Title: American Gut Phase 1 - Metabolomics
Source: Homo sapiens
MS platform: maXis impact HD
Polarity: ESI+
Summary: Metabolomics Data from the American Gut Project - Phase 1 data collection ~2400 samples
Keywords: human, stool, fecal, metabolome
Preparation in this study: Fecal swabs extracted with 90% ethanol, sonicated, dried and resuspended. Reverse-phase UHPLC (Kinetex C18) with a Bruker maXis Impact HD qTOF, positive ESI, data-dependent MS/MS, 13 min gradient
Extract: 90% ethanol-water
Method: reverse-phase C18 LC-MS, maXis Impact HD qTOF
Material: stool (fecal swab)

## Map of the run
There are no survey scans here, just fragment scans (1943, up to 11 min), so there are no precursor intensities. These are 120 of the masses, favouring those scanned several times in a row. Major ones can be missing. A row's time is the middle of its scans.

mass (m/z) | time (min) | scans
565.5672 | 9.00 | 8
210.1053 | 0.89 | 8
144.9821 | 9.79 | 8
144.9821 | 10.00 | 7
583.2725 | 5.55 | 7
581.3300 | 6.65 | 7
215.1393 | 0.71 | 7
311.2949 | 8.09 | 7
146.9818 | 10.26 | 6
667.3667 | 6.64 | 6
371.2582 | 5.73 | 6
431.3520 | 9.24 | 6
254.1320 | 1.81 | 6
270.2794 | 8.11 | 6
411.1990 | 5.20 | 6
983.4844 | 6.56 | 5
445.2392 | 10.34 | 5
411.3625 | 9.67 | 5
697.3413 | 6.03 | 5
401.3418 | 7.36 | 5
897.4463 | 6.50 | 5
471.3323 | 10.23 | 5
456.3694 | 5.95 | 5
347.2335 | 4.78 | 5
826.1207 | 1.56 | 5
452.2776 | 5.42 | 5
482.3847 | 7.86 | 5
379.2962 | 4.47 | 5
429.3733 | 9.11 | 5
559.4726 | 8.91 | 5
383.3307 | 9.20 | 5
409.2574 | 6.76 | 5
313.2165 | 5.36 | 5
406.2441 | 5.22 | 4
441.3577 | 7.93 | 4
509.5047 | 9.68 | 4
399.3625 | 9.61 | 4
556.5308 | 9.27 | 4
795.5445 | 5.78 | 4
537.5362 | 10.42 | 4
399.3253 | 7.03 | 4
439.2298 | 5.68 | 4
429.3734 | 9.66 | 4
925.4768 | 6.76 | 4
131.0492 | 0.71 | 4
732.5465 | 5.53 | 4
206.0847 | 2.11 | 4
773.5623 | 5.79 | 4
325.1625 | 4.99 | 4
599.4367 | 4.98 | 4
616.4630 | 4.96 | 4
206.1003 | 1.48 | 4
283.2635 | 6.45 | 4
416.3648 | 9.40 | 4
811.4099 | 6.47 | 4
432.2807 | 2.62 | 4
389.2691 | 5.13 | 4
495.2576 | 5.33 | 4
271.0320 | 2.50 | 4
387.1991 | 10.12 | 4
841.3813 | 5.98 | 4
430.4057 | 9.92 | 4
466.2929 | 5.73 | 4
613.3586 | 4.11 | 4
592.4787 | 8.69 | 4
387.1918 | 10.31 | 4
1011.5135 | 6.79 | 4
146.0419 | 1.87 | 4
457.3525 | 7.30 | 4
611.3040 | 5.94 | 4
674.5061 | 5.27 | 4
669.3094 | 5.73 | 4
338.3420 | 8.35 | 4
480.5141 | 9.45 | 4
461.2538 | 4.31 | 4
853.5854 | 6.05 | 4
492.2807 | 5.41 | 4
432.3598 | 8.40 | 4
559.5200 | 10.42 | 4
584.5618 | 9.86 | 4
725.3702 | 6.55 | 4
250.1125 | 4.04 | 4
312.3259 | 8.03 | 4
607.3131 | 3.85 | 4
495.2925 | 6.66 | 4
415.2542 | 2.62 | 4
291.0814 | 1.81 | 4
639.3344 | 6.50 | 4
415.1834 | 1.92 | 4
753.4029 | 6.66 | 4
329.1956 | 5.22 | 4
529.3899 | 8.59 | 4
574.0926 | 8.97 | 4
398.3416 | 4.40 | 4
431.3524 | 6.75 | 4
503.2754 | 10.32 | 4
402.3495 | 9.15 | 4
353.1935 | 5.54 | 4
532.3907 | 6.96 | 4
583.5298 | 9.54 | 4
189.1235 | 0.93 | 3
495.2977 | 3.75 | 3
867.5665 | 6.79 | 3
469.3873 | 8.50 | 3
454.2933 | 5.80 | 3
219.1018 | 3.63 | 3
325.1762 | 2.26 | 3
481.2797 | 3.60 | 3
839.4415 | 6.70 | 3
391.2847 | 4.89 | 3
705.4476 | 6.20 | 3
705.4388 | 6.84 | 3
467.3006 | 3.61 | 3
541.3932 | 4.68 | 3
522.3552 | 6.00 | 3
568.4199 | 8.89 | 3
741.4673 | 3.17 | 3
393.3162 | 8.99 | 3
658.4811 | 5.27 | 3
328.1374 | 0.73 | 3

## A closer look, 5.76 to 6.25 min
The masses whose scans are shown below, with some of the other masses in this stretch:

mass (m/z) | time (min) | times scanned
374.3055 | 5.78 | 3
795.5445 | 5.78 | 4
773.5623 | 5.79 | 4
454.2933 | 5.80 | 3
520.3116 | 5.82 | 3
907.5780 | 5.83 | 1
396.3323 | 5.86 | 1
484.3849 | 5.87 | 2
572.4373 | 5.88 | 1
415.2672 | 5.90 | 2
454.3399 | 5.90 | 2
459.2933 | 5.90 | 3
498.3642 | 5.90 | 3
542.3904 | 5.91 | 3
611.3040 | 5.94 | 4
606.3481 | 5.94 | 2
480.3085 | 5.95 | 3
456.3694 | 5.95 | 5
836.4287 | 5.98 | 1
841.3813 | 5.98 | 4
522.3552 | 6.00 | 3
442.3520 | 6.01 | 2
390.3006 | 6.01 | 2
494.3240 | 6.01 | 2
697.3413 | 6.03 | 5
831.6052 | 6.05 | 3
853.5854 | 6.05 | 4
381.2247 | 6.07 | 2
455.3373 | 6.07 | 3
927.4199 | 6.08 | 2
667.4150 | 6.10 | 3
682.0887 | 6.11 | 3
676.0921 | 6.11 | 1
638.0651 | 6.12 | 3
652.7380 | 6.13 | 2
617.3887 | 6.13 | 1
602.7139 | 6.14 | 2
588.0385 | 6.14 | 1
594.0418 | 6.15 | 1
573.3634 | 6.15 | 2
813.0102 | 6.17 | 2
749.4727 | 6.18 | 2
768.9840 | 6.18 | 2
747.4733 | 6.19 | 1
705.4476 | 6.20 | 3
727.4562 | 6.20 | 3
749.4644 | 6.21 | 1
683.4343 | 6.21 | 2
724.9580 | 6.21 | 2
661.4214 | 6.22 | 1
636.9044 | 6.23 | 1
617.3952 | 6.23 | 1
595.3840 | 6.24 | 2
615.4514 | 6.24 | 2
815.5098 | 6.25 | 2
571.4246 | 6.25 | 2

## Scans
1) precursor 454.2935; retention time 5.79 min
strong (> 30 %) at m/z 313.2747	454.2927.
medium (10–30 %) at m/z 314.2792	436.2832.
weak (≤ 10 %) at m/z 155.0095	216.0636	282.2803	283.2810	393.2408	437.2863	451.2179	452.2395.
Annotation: LPE 16:0, C21H44NO7P, [M+H]+; lysophosphatidylethanolamine by its class-specific fragments.
Assigned peaks: m/z 216.0636 C5H15NO6P+ | m/z 282.2803 C18H36NO+ | m/z 313.2747 C19H37O3+ | m/z 393.2408 C19H38O6P+ (loss of C2H7NO) | m/z 436.2832 C21H43NO6P+ (loss of H2O) | m/z 454.2927 precursor

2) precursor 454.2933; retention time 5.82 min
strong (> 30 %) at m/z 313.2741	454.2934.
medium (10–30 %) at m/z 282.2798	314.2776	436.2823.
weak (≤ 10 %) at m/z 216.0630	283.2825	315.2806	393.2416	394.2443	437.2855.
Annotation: Level 3: LPE 16:0 | C21H44NO7P | [M+H]+.
Assigned peaks: m/z 216.0630 C5H15NO6P+ | m/z 282.2798 C18H36NO+ | m/z 313.2741 C19H37O3+ | m/z 393.2416 C19H38O6P+ (loss of C2H7NO) | m/z 436.2823 C21H43NO6P+ (loss of H2O) | m/z 454.2934 precursor

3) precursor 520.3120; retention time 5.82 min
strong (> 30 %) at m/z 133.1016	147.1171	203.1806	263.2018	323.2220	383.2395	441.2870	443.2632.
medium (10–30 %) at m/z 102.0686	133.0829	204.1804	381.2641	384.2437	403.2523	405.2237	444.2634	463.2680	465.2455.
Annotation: The ion is C25H46NO10+. This scan alone may not settle the call.

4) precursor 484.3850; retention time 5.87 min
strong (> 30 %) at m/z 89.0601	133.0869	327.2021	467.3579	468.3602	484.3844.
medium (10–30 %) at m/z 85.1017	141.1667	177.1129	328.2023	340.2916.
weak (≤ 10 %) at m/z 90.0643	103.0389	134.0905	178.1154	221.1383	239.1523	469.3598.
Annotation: Tentatively CCCCCCCCCCOCCOCCOCCOCCOCCOCCOCCO or a related isomer (C24H50O8, [M+NH4]+). Confidence 0.57. Likely class: Organooxygen compounds.
Assigned peaks: m/z 85.1017 C6H13+ | m/z 89.0601 C4H9O2+ | m/z 103.0389 C4H7O3+ | m/z 177.1129 C8H17O4+ | m/z 221.1383 C10H21O5+ | m/z 327.2021 C14H31O8+ | m/z 467.3579 C24H51O8+ (loss of NH3) | m/z 484.3844 precursor

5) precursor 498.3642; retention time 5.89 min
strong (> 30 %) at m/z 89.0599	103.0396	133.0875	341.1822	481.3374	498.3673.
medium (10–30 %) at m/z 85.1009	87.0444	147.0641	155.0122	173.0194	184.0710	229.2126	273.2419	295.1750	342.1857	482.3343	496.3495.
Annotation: Neutral losses: NH3 to 481.3374. Low-mass fragments fit 103.0396 C4H7O3+, 89.0599 C4H9O2+, 87.0444 C4H7O2+, 85.1009 C6H13+.

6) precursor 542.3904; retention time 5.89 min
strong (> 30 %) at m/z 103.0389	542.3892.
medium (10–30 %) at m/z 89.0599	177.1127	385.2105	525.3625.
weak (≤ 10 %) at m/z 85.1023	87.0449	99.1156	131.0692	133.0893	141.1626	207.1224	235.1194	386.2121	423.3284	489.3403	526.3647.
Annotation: The ion is C26H56NO10+. Confidence 1.00.
Assigned peaks: m/z 89.0599 C4H9O2+ | m/z 103.0389 C4H7O3+ | m/z 131.0692 C6H11O3+ | m/z 141.1626 C10H21+ | m/z 177.1127 C8H17O4+ | m/z 207.1224 C9H19O5+ | m/z 235.1194 C13H17NO3+• | m/z 423.3284 C22H47O7+ | m/z 489.3403 C26H49O8+ (loss of 2 H2O + NH3) | m/z 525.3625 C26H53O10+ (loss of NH3) | m/z 542.3892 precursor

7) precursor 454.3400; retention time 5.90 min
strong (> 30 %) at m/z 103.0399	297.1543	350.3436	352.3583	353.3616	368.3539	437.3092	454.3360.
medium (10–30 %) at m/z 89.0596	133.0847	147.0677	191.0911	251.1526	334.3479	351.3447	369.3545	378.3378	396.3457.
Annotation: Best ion formula, uncertain: C22H48NO8+. The call may need more than this one scan.

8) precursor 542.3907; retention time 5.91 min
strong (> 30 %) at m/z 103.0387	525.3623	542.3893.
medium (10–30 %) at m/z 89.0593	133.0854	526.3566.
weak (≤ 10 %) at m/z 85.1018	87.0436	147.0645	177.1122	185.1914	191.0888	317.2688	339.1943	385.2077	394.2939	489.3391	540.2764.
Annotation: The ion is C26H56NO10+. Confidence 1.00.
Assigned peaks: m/z 85.1018 C6H13+ | m/z 87.0436 C4H7O2+ | m/z 89.0593 C4H9O2+ | m/z 103.0387 C4H7O3+ | m/z 147.0645 C6H11O4+ | m/z 177.1122 C8H17O4+ | m/z 317.2688 C18H37O4+ | m/z 385.2077 C16H33O10+ | m/z 394.2939 C23H40NO4+ | m/z 489.3391 C26H49O8+ (loss of 2 H2O + NH3) | m/z 525.3623 C26H53O10+ (loss of NH3) | m/z 526.3566 C25H52NO10+ (loss of CH4) | m/z 542.3893 precursor

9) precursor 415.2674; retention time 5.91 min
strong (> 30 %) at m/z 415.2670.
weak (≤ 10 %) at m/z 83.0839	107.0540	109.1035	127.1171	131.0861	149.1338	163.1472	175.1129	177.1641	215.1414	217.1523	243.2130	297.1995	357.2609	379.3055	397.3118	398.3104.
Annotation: Low-mass fragments fit 163.1472 C12H19+, 131.0861 C10H11+.

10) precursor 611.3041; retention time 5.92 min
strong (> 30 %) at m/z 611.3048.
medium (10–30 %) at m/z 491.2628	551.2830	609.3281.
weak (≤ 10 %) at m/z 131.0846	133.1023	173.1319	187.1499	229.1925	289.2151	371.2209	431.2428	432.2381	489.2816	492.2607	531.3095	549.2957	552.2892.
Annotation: Best ion formula, uncertain: C29H48NaO12+. This scan alone may not settle the call. Confidence 0.82.
Assigned peaks: m/z 131.0846 C10H11+ | m/z 173.1319 C13H17+ | m/z 289.2151 C19H29O2+ | m/z 371.2209 C21H32NaO4+ | m/z 611.3048 precursor

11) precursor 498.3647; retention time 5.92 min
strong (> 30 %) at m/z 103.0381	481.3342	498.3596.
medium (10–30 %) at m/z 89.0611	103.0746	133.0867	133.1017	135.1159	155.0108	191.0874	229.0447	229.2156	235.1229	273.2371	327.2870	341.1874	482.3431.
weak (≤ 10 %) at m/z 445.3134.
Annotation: Tentatively CCCCCCCCCCOCCOCCOCCOCCOCCOCCOCC(=O)O or a related isomer (C24H48O9, [M+NH4]+). Confidence 0.68. Likely class: Carboxylic acids and derivatives. This scan alone may not settle the call.
Assigned peaks: m/z 103.0381 C4H7O3+ | m/z 103.0746 C5H11O2+ | m/z 135.1159 C10H15+ | m/z 229.2156 C14H29O2+ | m/z 445.3134 C24H45O7+ (loss of 2 H2O + NH3) | m/z 481.3342 C24H49O9+ (loss of NH3) | m/z 498.3596 precursor

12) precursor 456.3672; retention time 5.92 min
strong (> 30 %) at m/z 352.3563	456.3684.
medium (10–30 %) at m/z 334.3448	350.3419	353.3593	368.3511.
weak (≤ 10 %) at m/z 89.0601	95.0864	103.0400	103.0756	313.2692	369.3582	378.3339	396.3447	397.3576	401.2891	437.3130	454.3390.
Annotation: Ranked ion formulas (unconfirmed): C26H50NO5+, score 0.61. Under C26H50NO5+: assigned product ions: 396.3447 C24H46NO3+, 378.3339 C24H44NO2+, 368.3511 C23H46NO2+, 352.3563 C23H46NO+, 350.3419 C23H44NO+, 334.3448 C23H44N+, 103.0756 C5H11O2+. Neutral losses: C2H4O2 to 396.3447.

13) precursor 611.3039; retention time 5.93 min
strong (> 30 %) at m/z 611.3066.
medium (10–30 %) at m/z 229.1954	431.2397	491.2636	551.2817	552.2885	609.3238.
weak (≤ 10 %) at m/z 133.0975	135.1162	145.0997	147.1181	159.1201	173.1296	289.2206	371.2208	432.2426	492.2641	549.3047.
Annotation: Best ion formula, uncertain: C29H48NaO12+. This scan alone may not settle the call. Confidence 0.81.
Assigned peaks: m/z 135.1162 C10H15+ | m/z 229.1954 C17H25+ | m/z 371.2208 C21H32NaO4+ | m/z 431.2397 C23H36NaO6+ | m/z 549.3047 C28H46NaO9+ (loss of CH2O3) | m/z 551.2817 C27H44NaO10+ (loss of C2H4O2) | m/z 611.3066 precursor

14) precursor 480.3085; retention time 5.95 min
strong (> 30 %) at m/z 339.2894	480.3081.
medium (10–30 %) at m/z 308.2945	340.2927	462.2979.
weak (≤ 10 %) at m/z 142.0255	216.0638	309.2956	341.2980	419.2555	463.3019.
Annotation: Level 3: LPE 18:1 | C23H46NO7P | [M+H]+.
Assigned peaks: m/z 308.2945 C20H38NO+ | m/z 339.2894 C21H39O3+ | m/z 419.2555 C21H40O6P+ (loss of C2H7NO) | m/z 462.2979 C23H45NO6P+ (loss of H2O) | m/z 480.3081 precursor

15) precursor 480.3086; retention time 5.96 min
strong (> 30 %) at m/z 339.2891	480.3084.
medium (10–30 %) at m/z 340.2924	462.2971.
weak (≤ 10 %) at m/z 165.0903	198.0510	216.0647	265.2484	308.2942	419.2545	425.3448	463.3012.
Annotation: LPE 18:1, C23H46NO7P, [M+H]+; lysophosphatidylethanolamine by its class-specific fragments. The chain is known only by its carbons and double bonds.
Assigned peaks: m/z 308.2942 C20H38NO+ | m/z 339.2891 C21H39O3+ | m/z 419.2545 C21H40O6P+ (loss of C2H7NO) | m/z 462.2971 C23H45NO6P+ (loss of H2O) | m/z 480.3084 precursor

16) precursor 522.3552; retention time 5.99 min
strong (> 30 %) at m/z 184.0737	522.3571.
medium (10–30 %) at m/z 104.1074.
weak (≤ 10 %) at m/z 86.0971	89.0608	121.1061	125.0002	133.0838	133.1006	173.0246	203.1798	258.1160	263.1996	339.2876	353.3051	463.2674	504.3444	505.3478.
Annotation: Level 3: LPC 18:1 | C26H52NO7P | [M+H]+. Double-bond position and branching are not determined.
Assigned peaks: m/z 86.0971 C5H12N+ | m/z 104.1074 C5H14NO+ | m/z 125.0002 C2H6O4P+ | m/z 184.0737 C5H15NO4P+ | m/z 203.1798 C15H23+ | m/z 263.1996 C17H27O2+ | m/z 339.2876 C21H39O3+ | m/z 353.3051 C22H41O3+ | m/z 504.3444 C26H51NO6P+ (loss of H2O) | m/z 522.3571 precursor

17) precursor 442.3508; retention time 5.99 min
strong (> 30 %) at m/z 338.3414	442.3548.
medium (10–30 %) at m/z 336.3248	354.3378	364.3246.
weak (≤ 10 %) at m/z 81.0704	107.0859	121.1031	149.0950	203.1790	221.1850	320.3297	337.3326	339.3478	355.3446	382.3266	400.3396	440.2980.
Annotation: Best ion formula, uncertain: C25H48NO5+. This scan alone may not settle the call. Confidence 0.84.
Assigned peaks: m/z 81.0704 C6H9+ | m/z 107.0859 C8H11+ | m/z 149.0950 C10H13O+ | m/z 203.1790 C15H23+ | m/z 320.3297 C22H42N+ | m/z 336.3248 C22H42NO+ | m/z 338.3414 C22H44NO+ | m/z 354.3378 C22H44NO2+ (loss of C3H4O3) | m/z 400.3396 C23H46NO4+ (loss of C2H2O) | m/z 442.3548 precursor

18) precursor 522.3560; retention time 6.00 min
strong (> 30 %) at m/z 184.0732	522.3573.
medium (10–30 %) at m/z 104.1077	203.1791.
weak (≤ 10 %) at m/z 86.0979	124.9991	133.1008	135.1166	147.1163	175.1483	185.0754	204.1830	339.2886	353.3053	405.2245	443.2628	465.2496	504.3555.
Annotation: lysophosphatidylcholine; LPC 18:1; C26H52NO7P; [M+H]+.
Assigned peaks: m/z 104.1077 C5H14NO+ | m/z 124.9991 C2H6O4P+ | m/z 135.1166 C10H15+ | m/z 147.1163 C11H15+ | m/z 175.1483 C13H19+ | m/z 184.0732 C5H15NO4P+ | m/z 203.1791 C15H23+ | m/z 339.2886 C21H39O3+ | m/z 353.3053 C22H41O3+ | m/z 522.3573 precursor

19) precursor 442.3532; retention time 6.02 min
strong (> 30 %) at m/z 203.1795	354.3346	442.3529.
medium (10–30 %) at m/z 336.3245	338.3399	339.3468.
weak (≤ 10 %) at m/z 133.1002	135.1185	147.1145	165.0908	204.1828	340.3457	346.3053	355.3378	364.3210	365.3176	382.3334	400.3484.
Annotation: Best ion formula, uncertain: C25H48NO5+. Confidence 0.87.
Assigned peaks: m/z 165.0908 C10H13O2+ | m/z 203.1795 C15H23+ | m/z 336.3245 C22H42NO+ | m/z 338.3399 C22H44NO+ | m/z 354.3346 C22H44NO2+ (loss of C3H4O3) | m/z 364.3210 C23H42NO2+ (loss of C2H6O3) | m/z 442.3529 precursor

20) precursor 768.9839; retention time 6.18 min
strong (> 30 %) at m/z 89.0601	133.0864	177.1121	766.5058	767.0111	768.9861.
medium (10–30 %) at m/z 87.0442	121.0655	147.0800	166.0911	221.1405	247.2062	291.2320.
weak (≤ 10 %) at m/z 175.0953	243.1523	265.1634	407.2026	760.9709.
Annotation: Low-mass fragments fit 121.0655 C8H9O+, 89.0601 C4H9O2+, 87.0442 C4H7O2+.

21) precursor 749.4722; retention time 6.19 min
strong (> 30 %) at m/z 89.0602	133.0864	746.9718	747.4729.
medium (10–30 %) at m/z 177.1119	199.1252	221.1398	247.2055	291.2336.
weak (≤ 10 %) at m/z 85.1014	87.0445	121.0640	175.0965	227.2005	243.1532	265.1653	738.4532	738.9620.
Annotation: Low-mass fragments fit 89.0602 C4H9O2+, 87.0445 C4H7O2+, 85.1014 C6H13+.

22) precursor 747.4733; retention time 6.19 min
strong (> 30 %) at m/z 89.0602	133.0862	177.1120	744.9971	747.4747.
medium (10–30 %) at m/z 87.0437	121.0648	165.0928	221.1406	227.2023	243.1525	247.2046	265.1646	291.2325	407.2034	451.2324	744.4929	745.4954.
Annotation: Low-mass fragments fit 121.0648 C8H9O+, 89.0602 C4H9O2+, 87.0437 C4H7O2+.

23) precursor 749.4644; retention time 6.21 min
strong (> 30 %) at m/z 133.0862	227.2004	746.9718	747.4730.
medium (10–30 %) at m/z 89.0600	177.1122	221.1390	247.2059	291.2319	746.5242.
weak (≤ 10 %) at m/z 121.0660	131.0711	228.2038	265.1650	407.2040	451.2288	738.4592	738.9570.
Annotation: Low-mass fragments fit 89.0600 C4H9O2+.

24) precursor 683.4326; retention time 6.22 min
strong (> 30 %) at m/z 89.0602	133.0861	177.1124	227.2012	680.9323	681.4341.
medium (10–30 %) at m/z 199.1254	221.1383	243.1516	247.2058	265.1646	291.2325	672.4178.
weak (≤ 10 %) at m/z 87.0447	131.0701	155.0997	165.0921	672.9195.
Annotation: Best ion formula, uncertain: C35H64NaO11+. Confidence 0.51.
Structure candidates for C35H64O11 [M+Na]+, most likely first: 38% CCCCCCCCCc1ccc(OCCOCCOCCOCCOCCOCCOCCOCCOCCOCCO)cc1 | 62% none of these
Assigned peaks: m/z 87.0447 C4H7O2+ | m/z 89.0602 C4H9O2+ | m/z 131.0701 C6H11O3+ | m/z 177.1124 C8H17O4+ | m/z 221.1383 C10H21O5+ | m/z 227.2012 C14H27O2+ | m/z 247.2058 C17H27O+ | m/z 265.1646 C12H25O6+ | m/z 291.2325 C19H31O2+

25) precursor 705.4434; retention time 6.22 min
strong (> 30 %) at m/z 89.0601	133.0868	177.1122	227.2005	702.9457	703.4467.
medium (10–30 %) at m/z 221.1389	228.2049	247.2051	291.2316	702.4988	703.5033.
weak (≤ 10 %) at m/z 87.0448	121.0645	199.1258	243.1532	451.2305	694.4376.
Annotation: Low-mass fragments fit 89.0601 C4H9O2+, 87.0448 C4H7O2+.

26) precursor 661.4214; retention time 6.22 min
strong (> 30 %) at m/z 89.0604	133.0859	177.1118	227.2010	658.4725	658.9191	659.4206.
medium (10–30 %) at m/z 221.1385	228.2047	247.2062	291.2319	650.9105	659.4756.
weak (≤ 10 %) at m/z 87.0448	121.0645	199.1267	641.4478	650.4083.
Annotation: Low-mass fragments fit 89.0604 C4H9O2+, 87.0448 C4H7O2+.

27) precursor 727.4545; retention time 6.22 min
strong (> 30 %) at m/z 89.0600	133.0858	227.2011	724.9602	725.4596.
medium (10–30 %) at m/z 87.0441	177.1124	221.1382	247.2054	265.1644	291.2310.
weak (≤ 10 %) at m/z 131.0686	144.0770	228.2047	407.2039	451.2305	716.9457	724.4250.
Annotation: Low-mass fragments fit 89.0600 C4H9O2+, 87.0441 C4H7O2+.

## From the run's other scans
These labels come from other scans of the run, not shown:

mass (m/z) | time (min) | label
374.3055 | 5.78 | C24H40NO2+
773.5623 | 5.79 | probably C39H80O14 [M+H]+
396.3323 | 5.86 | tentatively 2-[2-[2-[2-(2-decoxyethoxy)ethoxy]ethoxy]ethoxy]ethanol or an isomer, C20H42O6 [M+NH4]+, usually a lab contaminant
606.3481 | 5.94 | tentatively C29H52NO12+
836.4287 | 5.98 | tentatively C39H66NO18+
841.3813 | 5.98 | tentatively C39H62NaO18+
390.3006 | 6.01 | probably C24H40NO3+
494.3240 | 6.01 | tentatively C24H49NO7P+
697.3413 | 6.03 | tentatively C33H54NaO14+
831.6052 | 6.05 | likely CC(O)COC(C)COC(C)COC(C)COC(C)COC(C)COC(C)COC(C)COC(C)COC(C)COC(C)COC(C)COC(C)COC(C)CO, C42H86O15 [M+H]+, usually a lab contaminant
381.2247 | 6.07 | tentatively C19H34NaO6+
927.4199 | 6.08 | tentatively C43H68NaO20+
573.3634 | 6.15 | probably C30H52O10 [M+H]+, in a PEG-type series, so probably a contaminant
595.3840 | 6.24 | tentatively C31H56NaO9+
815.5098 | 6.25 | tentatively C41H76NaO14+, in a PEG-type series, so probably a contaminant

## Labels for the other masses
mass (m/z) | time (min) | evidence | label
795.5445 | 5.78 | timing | probably [M+Na]+ of the molecule that gives 773.5623 (C39H80O14)
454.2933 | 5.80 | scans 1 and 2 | LPE 16:0, C21H44NO7P [M+H]+
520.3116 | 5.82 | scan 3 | probably C25H46NO10+
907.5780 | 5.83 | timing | probably [2M+H]+ of the molecule that gives 454.2933 (LPE 16:0)
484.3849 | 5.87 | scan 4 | tentatively CCCCCCCCCCOCCOCCOCCOCCOCCOCCOCCO or an isomer, C24H50O8 [M+NH4]+, usually a lab contaminant
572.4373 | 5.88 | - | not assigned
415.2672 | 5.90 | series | probably a PEG-type polymer or detergent, in a series 44.026 Da apart in neutral mass
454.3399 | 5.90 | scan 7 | tentatively C22H48NO8+
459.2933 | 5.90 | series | probably a PEG-type polymer or detergent, in a series 44.026 Da apart in neutral mass
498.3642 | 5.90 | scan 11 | tentatively CCCCCCCCCCOCCOCCOCCOCCOCCOCCOCC(=O)O or an isomer, C24H48O9 [M+NH4]+, usually a lab contaminant
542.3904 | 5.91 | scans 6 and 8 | C26H56NO10+
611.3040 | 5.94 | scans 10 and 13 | tentatively C29H48NaO12+
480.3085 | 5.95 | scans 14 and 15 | LPE 18:1, C23H46NO7P [M+H]+
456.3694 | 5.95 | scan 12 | not assigned
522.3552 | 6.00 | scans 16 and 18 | LPC 18:1, C26H52NO7P [M+H]+
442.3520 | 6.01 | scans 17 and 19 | tentatively C25H48NO5+
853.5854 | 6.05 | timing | probably [M+Na]+ of the molecule that gives 831.6052 (C42H86O15), usually a lab contaminant
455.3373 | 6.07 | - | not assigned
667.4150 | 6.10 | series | probably a PEG-type polymer or detergent, in a series 44.026 Da apart in neutral mass
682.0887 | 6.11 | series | probably a PEG-type polymer or detergent, in a series 44.026 Da apart in neutral mass
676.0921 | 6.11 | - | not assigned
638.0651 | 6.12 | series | probably a PEG-type polymer or detergent, in a series 44.026 Da apart in neutral mass
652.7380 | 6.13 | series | probably a PEG-type polymer or detergent, in a series 44.026 Da apart in neutral mass
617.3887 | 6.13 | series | probably a PEG-type polymer or detergent, in a series 44.026 Da apart in neutral mass
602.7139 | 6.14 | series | probably a PEG-type polymer or detergent, in a series 44.026 Da apart in neutral mass
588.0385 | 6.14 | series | probably a PEG-type polymer or detergent, in a series 44.026 Da apart in neutral mass
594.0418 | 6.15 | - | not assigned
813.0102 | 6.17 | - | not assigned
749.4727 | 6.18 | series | probably a PEG-type polymer or detergent, in a series 44.026 Da apart in neutral mass
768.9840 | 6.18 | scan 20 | not assigned
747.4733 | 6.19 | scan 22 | not assigned
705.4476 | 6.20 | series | probably a PEG-type polymer or detergent, in a series 44.026 Da apart in neutral mass
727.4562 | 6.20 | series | probably a PEG-type polymer or detergent, in a series 44.026 Da apart in neutral mass
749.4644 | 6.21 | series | probably a PEG-type polymer or detergent, in a series 44.026 Da apart in neutral mass
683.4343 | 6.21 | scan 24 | tentatively C35H64NaO11+, in a PEG-type series, so probably a contaminant
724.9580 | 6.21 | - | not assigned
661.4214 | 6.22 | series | probably a PEG-type polymer or detergent, in a series 44.026 Da apart in neutral mass
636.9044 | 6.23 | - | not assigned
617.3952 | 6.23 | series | probably a PEG-type polymer or detergent, in a series 44.026 Da apart in neutral mass
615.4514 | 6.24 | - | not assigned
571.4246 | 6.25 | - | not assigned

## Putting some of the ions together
- At 5.79 min, 2 masses probably come from one molecule, C39H80O14: 773.5623 [M+H]+ and 795.5445 [M+Na]+.
- At 5.80 min, 2 masses probably come from one molecule, LPE 16:0 (C21H44NO7P): 454.2933 [M+H]+ and 907.5780 [2M+H]+.
- At 6.05 min, 2 masses probably come from one molecule, likely CC(O)COC(C)COC(C)COC(C)COC(C)COC(C)COC(C)COC(C)COC(C)COC(C)COC(C)COC(C)COC(C)COC(C)CO (C42H86O15), usually a lab contaminant: 831.6052 [M+H]+ and 853.5854 [M+Na]+.